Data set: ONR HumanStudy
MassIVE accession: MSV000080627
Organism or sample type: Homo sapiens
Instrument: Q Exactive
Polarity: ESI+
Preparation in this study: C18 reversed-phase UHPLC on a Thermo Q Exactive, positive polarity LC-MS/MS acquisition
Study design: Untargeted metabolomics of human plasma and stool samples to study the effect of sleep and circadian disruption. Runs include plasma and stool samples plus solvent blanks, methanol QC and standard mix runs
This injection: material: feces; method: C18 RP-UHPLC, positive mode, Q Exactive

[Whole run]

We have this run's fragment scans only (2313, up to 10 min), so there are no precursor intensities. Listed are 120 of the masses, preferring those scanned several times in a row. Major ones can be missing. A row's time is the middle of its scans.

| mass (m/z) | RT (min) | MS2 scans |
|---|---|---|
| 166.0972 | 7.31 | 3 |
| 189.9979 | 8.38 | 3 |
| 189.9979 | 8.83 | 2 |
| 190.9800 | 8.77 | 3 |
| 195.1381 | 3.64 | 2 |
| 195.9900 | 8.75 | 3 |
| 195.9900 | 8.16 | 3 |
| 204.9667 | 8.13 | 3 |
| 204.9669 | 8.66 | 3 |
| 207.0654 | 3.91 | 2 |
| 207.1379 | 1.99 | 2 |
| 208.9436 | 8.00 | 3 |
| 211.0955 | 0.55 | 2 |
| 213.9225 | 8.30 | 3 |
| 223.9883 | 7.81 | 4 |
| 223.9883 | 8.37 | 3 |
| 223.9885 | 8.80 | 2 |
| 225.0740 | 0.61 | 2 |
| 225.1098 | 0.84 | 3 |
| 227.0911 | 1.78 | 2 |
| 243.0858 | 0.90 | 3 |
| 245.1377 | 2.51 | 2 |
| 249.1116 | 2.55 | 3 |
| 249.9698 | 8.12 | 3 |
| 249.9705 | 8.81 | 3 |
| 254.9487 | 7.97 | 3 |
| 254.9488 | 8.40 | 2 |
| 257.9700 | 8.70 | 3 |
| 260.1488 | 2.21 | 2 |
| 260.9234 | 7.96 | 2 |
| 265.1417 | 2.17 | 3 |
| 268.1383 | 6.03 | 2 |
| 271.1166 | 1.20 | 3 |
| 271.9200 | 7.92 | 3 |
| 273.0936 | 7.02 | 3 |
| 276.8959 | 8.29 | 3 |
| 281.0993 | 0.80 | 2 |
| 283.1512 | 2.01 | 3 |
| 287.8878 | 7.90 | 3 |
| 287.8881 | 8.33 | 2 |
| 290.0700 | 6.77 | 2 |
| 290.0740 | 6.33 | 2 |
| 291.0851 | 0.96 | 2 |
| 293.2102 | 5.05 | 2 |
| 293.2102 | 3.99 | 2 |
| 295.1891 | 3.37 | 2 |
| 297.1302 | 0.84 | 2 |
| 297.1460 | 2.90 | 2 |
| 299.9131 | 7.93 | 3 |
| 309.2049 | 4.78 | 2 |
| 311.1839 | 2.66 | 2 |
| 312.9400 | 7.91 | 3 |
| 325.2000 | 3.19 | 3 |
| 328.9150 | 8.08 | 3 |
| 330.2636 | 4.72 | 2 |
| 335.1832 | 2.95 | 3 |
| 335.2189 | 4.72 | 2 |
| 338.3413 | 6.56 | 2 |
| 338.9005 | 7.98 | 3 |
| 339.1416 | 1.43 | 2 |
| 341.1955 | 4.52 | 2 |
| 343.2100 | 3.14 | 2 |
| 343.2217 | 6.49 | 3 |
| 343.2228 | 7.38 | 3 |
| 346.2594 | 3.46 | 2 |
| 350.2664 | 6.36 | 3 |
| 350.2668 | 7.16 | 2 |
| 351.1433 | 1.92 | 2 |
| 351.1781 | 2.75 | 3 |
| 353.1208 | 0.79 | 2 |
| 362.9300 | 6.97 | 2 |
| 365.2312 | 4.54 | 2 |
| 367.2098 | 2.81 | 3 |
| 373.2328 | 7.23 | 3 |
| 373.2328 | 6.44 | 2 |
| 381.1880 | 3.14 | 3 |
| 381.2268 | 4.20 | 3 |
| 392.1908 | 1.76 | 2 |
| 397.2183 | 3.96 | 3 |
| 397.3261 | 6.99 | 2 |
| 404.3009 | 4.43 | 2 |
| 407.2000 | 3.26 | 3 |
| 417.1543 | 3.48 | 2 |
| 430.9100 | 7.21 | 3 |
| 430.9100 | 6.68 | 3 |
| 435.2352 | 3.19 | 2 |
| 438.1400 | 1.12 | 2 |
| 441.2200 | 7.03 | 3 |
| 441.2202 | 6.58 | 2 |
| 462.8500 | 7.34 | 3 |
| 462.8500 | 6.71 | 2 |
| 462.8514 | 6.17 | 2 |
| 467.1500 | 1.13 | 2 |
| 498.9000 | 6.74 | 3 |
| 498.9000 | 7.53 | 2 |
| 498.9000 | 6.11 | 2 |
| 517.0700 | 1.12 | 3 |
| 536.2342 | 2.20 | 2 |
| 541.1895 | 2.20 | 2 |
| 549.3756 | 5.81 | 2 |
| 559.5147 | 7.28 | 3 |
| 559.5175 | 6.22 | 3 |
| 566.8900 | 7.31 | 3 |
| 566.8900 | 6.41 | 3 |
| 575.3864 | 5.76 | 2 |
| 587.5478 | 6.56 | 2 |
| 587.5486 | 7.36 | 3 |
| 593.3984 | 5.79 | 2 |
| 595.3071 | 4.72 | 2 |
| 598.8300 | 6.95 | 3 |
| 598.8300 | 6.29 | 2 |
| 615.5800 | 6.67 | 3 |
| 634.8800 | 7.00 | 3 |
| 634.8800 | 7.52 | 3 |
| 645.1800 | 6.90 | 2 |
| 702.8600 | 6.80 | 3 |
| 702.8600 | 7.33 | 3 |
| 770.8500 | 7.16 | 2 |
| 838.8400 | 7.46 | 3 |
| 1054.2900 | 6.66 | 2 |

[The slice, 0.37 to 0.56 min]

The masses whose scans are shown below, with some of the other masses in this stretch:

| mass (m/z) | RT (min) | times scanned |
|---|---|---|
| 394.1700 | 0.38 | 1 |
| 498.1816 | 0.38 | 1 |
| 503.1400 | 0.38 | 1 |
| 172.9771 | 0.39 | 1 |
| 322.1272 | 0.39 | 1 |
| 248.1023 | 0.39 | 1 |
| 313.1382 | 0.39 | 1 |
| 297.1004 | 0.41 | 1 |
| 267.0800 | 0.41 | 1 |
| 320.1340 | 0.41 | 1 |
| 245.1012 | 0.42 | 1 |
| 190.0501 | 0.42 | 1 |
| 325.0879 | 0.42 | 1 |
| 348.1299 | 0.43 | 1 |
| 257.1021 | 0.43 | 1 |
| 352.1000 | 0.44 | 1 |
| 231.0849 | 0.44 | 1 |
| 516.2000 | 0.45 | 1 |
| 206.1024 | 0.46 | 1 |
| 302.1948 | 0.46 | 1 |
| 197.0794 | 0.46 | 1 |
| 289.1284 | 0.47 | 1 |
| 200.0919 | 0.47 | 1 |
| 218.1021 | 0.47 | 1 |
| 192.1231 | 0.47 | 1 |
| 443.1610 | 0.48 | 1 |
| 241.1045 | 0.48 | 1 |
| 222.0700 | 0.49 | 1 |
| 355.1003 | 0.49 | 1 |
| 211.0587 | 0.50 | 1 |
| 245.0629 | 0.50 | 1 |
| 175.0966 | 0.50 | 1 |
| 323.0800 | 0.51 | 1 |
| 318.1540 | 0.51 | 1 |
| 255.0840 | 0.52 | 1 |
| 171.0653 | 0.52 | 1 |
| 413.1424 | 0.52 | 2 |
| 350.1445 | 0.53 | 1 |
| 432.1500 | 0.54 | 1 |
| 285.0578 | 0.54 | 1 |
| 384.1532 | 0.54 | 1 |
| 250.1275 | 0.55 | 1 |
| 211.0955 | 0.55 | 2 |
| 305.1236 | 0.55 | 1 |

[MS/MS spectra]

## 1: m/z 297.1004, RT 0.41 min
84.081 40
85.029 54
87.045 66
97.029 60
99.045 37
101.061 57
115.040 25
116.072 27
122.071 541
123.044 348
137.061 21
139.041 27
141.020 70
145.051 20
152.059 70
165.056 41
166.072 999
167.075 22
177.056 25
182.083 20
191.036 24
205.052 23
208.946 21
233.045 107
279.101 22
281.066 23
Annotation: Low-mass fragments fit 101.061 C5H9O2+, 97.029 C5H5O2+, 87.045 C4H7O2+, 85.029 C4H5O2+. Formula: undetermined. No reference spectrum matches.

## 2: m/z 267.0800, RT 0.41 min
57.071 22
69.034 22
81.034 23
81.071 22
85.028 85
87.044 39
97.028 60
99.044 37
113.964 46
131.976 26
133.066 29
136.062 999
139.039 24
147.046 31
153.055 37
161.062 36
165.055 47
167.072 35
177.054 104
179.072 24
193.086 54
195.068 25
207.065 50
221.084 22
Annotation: Formula candidates: C12H15N2O3S+ 0.78. Top candidate: [M+H]+ of C12H14N2O3S. Assuming C12H15N2O3S+: peaks explained: 193.086 C11H13O3+, 177.054 C10H9O3+, 165.055 C9H9O3+, 113.964 C3NO2S+, 97.028 C5H5O2+, 85.028 C4H5O2+. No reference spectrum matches.

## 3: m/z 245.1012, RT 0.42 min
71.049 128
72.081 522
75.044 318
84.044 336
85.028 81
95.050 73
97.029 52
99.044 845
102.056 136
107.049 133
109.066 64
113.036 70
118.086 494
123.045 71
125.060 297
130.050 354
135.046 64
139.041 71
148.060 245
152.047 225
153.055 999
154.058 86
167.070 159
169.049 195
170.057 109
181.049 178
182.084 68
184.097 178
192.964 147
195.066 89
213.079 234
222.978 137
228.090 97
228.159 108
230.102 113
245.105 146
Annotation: Ion C11H17O6+, likely [M+H]+ of C11H16O6; structure open. A better scan would help confirm this. Confidence 0.89.
Peak formulas, by exact mass:
  71.049 C4H7O+
  75.044 C3H7O2+
  85.028 C4H5O2+
  95.050 C6H7O+
  97.029 C5H5O2+
  99.044 C5H7O2+
  107.049 C7H7O+
  125.060 C7H9O2+
  153.055 C8H9O3+ (loss of C3H8O3)
  167.070 C9H11O3+ (loss of C2H6O3)
  169.049 C8H9O4+ (loss of C3H8O2)
  181.049 C9H9O4+
  195.066 C10H11O4+

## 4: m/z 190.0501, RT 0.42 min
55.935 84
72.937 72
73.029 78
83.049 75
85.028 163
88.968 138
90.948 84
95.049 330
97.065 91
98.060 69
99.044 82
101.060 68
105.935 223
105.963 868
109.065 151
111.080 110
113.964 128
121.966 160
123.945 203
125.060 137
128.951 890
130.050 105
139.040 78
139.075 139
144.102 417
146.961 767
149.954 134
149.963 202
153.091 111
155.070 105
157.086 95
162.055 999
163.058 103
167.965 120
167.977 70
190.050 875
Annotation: Likely iron adduct ion: FeC4H14N4O+. Confidence 0.97.

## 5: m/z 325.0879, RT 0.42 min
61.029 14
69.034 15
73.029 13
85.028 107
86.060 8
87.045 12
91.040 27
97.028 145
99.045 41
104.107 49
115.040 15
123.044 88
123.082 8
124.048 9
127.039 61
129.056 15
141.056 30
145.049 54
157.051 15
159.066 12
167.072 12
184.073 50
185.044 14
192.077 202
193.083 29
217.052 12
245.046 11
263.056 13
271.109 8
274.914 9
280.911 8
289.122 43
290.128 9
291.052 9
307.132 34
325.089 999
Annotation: Ion formula probably C13H18NaO8+. Confidence 0.82.
Peak formulas, by exact mass:
  61.029 C2H5O2+
  69.034 C4H5O+
  73.029 C3H5O2+
  85.028 C4H5O2+
  87.045 C4H7O2+
  91.040 C3H7O3+
  97.028 C5H5O2+
  99.045 C5H7O2+
  115.040 C5H7O3+
  123.044 C7H7O2+
  127.039 C6H7O3+
  129.056 C6H9O3+
  145.049 C6H9O4+
  157.051 C7H9O4+
  159.066 C7H11O4+
  185.044 C8H9O5+
  325.089 precursor

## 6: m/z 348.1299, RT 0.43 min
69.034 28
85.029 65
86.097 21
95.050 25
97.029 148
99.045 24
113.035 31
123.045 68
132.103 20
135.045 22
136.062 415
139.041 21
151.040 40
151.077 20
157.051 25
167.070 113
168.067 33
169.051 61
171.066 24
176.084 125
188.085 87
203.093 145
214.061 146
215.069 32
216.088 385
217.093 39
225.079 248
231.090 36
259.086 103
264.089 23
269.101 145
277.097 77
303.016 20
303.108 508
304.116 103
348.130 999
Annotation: Likely Kinetin Riboside, OCC1OC(n2cnc3c(NCc4ccco4)ncnc32)C(O)C1O or a close isomer (C15H17N5O5, [M+H]+). Confidence 0.76.
Peak formulas, by exact mass:
  69.034 C4H5O+
  85.029 C4H5O2+
  86.097 C5H12N+
  95.050 C6H7O+
  97.029 C5H5O2+
  99.045 C5H7O2+
  113.035 C4H5N2O2+
  123.045 C7H7O2+
  135.045 C8H7O2+
  151.040 C8H7O3+
  151.077 C9H11O2+
  157.051 C8H5N4+
  167.070 C9H11O3+
  169.051 C9H5N4+
  203.093 C10H11N4O+
  214.061 C11H8N3O2+
  216.088 C10H10N5O+
  264.089 C14H10N5O+
  303.108 C14H15N4O4+ (loss of CH3NO)
  348.130 precursor
Chance of each structure for C15H17N5O5 [M+H]+:
  Kinetin Riboside, OCC1OC(n2cnc3c(NCc4ccco4)ncnc32)C(O)C1O 36%
  none of these 64%

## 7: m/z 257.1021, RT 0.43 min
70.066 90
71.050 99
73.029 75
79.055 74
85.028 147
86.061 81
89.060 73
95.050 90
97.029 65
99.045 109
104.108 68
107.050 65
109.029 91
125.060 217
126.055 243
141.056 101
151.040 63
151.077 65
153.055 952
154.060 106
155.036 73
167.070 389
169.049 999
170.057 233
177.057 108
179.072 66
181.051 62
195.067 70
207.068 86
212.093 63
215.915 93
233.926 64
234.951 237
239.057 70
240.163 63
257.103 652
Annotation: Ion C12H17O6+, likely [M+H]+ of C12H16O6; structure open. Confidence 0.78.
Peak formulas, by exact mass:
  71.050 C4H7O+
  73.029 C3H5O2+
  79.055 C6H7+
  85.028 C4H5O2+
  89.060 C4H9O2+
  95.050 C6H7O+
  97.029 C5H5O2+
  99.045 C5H7O2+
  107.050 C7H7O+
  109.029 C6H5O2+
  125.060 C7H9O2+
  151.040 C8H7O3+
  153.055 C8H9O3+
  167.070 C9H11O3+ (loss of C3H6O3)
  169.049 C8H9O4+ (loss of C4H8O2)
  257.103 precursor

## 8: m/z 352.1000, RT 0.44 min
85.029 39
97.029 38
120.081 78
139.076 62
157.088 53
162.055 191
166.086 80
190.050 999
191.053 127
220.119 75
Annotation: Ion C16H18NO8+, likely [M+H]+ of C16H17NO8; structure open. A better scan would help confirm this. Confidence 0.74.
Peak formulas, by exact mass:
  120.081 C8H10N+
  139.076 C8H11O2+
  162.055 C9H8NO2+
  166.086 C9H12NO2+
  190.050 C10H8NO3+

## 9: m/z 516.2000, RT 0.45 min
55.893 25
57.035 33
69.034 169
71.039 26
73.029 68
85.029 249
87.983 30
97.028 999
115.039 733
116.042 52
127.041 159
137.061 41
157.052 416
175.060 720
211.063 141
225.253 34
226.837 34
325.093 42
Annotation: Low-mass fragments fit 115.039 C5H7O3+, 85.029 C4H5O2+, 73.029 C3H5O2+, 69.034 C4H5O+. Formula candidates: C30H30NO7+ 0.14. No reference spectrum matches.

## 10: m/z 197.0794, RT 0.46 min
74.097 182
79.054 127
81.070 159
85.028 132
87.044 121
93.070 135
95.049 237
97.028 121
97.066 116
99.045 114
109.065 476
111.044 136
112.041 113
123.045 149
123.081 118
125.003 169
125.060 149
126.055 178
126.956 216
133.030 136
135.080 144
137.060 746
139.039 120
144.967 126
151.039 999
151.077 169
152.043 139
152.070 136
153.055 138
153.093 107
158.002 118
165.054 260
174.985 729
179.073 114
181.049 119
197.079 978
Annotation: Neutral losses: CH4O to 165.054. Low-mass fragments fit 123.045 C7H7O2+, 99.045 C5H7O2+, 97.066 C6H9O+, 93.070 C7H9+, 87.044 C4H7O2+, 85.028 C4H5O2+, 81.070 C6H9+, 79.054 C6H7+. Formula: undetermined. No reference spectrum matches.

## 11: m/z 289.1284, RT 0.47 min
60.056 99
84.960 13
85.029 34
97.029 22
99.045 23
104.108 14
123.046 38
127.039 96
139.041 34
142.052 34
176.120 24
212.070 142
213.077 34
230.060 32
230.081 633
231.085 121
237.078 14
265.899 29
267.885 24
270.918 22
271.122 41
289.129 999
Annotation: Ion formula probably C14H17N4O3+. A better scan would help confirm this. Confidence 0.88.
Peak formulas, by exact mass:
  85.029 C4H5O2+
  127.039 C6H7O3+
  212.070 C13H10NO2+ (loss of CH7N3O)
  213.077 C11H9N4O+ (loss of C3H8O2)
  230.081 C13H12NO3+ (loss of CH5N3)
  289.129 precursor

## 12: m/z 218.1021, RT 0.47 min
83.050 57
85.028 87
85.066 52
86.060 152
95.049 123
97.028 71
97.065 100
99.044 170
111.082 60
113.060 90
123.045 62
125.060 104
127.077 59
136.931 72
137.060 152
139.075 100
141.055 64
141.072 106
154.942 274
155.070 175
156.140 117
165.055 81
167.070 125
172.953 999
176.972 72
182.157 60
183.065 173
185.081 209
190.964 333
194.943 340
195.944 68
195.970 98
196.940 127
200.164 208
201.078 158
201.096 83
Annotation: Ion formula probably C9H16NO5+. A better scan would help confirm this. Some main peaks are unassigned, so the spectrum may be mixed.

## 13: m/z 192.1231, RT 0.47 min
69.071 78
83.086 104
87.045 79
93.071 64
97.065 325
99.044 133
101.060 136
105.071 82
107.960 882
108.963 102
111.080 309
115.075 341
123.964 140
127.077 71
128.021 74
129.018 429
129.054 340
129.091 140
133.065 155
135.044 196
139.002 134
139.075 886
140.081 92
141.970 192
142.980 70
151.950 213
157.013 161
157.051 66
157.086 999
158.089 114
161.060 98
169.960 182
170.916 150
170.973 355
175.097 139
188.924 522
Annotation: Composition C8H18NO4+; not identified further. A better scan would help confirm this.

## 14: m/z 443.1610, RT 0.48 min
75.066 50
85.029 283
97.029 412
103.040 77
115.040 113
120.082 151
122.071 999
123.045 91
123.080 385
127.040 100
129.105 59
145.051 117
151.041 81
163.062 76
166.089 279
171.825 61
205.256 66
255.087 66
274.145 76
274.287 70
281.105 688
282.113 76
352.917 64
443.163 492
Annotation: Low-mass fragments fit 123.045 C7H7O2+, 120.082 C8H10N+, 97.029 C5H5O2+, 85.029 C4H5O2+. Formula: undetermined. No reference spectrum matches.

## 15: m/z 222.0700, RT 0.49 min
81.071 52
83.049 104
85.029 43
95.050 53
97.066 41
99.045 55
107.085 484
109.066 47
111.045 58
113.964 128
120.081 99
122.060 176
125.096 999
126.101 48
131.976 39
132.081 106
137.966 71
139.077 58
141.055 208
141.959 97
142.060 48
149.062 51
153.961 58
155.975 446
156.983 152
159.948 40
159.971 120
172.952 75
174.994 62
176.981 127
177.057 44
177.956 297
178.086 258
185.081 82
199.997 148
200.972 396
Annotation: Low-mass fragments fit 132.081 C9H10N+, 120.081 C8H10N+, 107.085 C8H11+, 81.071 C6H9+. Formula: undetermined. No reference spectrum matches.

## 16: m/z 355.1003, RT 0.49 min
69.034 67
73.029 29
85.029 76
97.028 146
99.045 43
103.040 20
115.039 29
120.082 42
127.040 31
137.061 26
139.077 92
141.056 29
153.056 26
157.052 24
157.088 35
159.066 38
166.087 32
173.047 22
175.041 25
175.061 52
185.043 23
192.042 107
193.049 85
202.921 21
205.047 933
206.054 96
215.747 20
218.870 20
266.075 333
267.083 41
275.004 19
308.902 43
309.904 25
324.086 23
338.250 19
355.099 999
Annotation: Ion C14H20NaO9+, likely [M+Na]+ of C14H20O9; structure open. This ion alone may not settle the call. Confidence 0.90.
Peak formulas, by exact mass:
  69.034 C4H5O+
  85.029 C4H5O2+
  97.028 C5H5O2+
  99.045 C5H7O2+
  159.066 C7H11O4+
  175.061 C7H11O5+
  193.049 C10H9O4+
  205.047 C9H10NaO4+
  267.083 C11H16NaO6+ (loss of C3H4O3)
  355.099 precursor

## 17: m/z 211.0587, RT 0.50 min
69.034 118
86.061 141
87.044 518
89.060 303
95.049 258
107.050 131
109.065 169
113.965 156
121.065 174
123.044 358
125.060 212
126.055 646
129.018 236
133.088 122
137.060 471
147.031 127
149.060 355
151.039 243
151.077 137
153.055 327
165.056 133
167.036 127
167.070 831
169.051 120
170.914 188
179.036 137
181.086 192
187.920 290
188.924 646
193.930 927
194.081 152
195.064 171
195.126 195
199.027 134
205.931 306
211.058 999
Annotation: Composition C8H12NaO5+; not identified further. This ion alone may not settle the call.

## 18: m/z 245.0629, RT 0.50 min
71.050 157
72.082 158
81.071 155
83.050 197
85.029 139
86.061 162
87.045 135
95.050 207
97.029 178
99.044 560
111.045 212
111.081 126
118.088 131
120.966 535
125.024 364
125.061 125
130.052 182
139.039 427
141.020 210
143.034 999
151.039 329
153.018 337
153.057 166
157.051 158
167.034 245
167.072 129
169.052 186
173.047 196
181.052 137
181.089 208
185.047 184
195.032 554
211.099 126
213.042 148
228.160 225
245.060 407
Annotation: Low-mass fragments fit 95.050 C6H7O+, 87.045 C4H7O2+, 85.029 C4H5O2+, 83.050 C5H7O+, 81.071 C6H9+, 71.050 C4H7O+. Formula: undetermined. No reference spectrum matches.

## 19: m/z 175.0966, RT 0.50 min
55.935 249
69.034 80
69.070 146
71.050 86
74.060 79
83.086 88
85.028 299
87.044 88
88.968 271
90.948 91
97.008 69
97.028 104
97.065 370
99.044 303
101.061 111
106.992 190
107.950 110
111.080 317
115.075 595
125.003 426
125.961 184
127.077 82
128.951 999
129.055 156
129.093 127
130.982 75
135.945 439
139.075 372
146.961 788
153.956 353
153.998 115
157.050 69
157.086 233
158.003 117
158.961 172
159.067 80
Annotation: Ion C8H15O4+, likely [M+H]+ of C8H14O4; structure open. Some main peaks are unassigned, so the spectrum may be mixed.

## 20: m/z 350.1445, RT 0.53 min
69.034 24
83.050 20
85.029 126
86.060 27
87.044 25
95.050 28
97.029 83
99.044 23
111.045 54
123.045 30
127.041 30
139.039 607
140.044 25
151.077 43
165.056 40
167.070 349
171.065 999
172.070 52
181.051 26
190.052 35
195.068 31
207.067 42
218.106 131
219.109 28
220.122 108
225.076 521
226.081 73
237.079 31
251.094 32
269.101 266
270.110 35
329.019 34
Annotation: Elutes with scan 16, and together they fit one molecule, C14H20O9, as [M+Na]+ there and [M+NH4]+ here. [M+NH4]+ of C14H20O9; a weak lead is Koaburaside, COc1cc(OC2OC(CO)C(O)C(O)C2O)cc(OC)c1O or something close to it. Confidence 0.50. Class: Organooxygen compounds.
Peak formulas, by exact mass:
  85.029 C4H5O2+
  97.029 C5H5O2+
  111.045 C6H7O2+
  139.039 C7H7O3+
  151.077 C9H11O2+
  165.056 C9H9O3+
  167.070 C9H11O3+
  171.065 C8H11O4+
  225.076 C11H13O5+
  269.101 C13H17O6+
Chance of each structure for C14H20O9 [M+NH4]+:
  Koaburaside, COc1cc(OC2OC(CO)C(O)C(O)C2O)cc(OC)c1O 21%
  none of these 79%

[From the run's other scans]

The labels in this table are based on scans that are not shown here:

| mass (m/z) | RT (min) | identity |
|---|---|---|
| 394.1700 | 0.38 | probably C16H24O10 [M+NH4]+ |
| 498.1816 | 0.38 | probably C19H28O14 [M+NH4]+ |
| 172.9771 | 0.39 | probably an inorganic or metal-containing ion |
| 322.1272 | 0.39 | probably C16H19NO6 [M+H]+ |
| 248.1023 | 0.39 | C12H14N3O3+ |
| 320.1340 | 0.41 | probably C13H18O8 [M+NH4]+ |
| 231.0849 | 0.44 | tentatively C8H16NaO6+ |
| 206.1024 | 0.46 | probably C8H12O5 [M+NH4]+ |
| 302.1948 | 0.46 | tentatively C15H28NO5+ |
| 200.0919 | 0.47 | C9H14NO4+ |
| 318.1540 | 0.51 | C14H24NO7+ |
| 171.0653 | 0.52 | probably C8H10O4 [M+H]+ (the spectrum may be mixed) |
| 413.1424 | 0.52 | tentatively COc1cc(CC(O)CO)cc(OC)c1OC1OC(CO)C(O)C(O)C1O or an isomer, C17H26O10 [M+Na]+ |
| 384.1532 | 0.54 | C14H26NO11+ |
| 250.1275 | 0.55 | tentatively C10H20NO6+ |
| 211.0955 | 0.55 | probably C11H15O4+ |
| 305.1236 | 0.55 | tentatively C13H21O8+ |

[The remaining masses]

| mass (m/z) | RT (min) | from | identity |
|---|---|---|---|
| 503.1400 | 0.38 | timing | probably [M+Na]+ of the molecule that gives 498.1816 (C19H28O14) |
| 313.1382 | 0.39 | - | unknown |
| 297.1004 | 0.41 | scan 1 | unknown |
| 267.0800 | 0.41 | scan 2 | unknown |
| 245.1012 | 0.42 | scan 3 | probably C11H16O6 [M+H]+ |
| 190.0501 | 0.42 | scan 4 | probably an iron adduct ion |
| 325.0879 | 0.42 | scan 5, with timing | probably [M+Na]+ of the molecule that gives 320.1340 (C13H18O8) |
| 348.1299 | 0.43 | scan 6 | likely Kinetin Riboside or an isomer, C15H17N5O5 [M+H]+ |
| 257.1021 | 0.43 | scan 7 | probably C12H16O6 [M+H]+ |
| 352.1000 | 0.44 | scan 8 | probably C16H17NO8 [M+H]+ |
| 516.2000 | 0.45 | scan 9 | unknown |
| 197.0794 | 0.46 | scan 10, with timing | probably [M+Na]+ of the molecule that gives 175.0966 (C8H14O4) |
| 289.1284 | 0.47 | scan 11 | tentatively C14H17N4O3+ |
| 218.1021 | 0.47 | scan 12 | tentatively C9H16NO5+ (the spectrum may be mixed) |
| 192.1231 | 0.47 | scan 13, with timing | probably [M+NH4]+ of the molecule that gives 175.0966 (C8H14O4) |
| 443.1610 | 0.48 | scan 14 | unknown |
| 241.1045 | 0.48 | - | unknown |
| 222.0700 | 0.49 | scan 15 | unknown |
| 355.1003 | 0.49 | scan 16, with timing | probably [M+Na]+ of the molecule that gives 350.1445 (tentatively Koaburaside or an isomer) |
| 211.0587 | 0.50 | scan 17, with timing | probably [M+Na]+ of the molecule that gives 206.1024 (C8H12O5) |
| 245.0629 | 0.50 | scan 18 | unknown |
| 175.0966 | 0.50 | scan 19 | probably C8H14O4 [M+H]+ (the spectrum may be mixed) |
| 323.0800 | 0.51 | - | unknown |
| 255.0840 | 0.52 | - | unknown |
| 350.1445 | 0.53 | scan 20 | tentatively Koaburaside or an isomer, C14H20O9 [M+NH4]+ |
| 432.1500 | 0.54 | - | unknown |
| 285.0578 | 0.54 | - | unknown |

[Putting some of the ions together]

- At 0.38 min, 2 masses probably come from one molecule, C19H28O14: 498.1816 [M+NH4]+ and 503.1400 [M+Na]+.
- At 0.41 min, 2 masses probably come from one molecule, C13H18O8: 320.1340 [M+NH4]+ and 325.0879 [M+Na]+.
- At 0.46 min, 2 masses probably come from one molecule, C8H12O5: 206.1024 [M+NH4]+ and 211.0587 [M+Na]+.
- At 0.50 min, 3 masses probably come from one molecule, C8H14O4: 175.0966 [M+H]+, 197.0794 [M+Na]+ and 192.1231 [M+NH4]+.
- At 0.53 min, 2 masses probably come from one molecule, tentatively Koaburaside or an isomer (C14H20O9): 350.1445 [M+NH4]+ and 355.1003 [M+Na]+.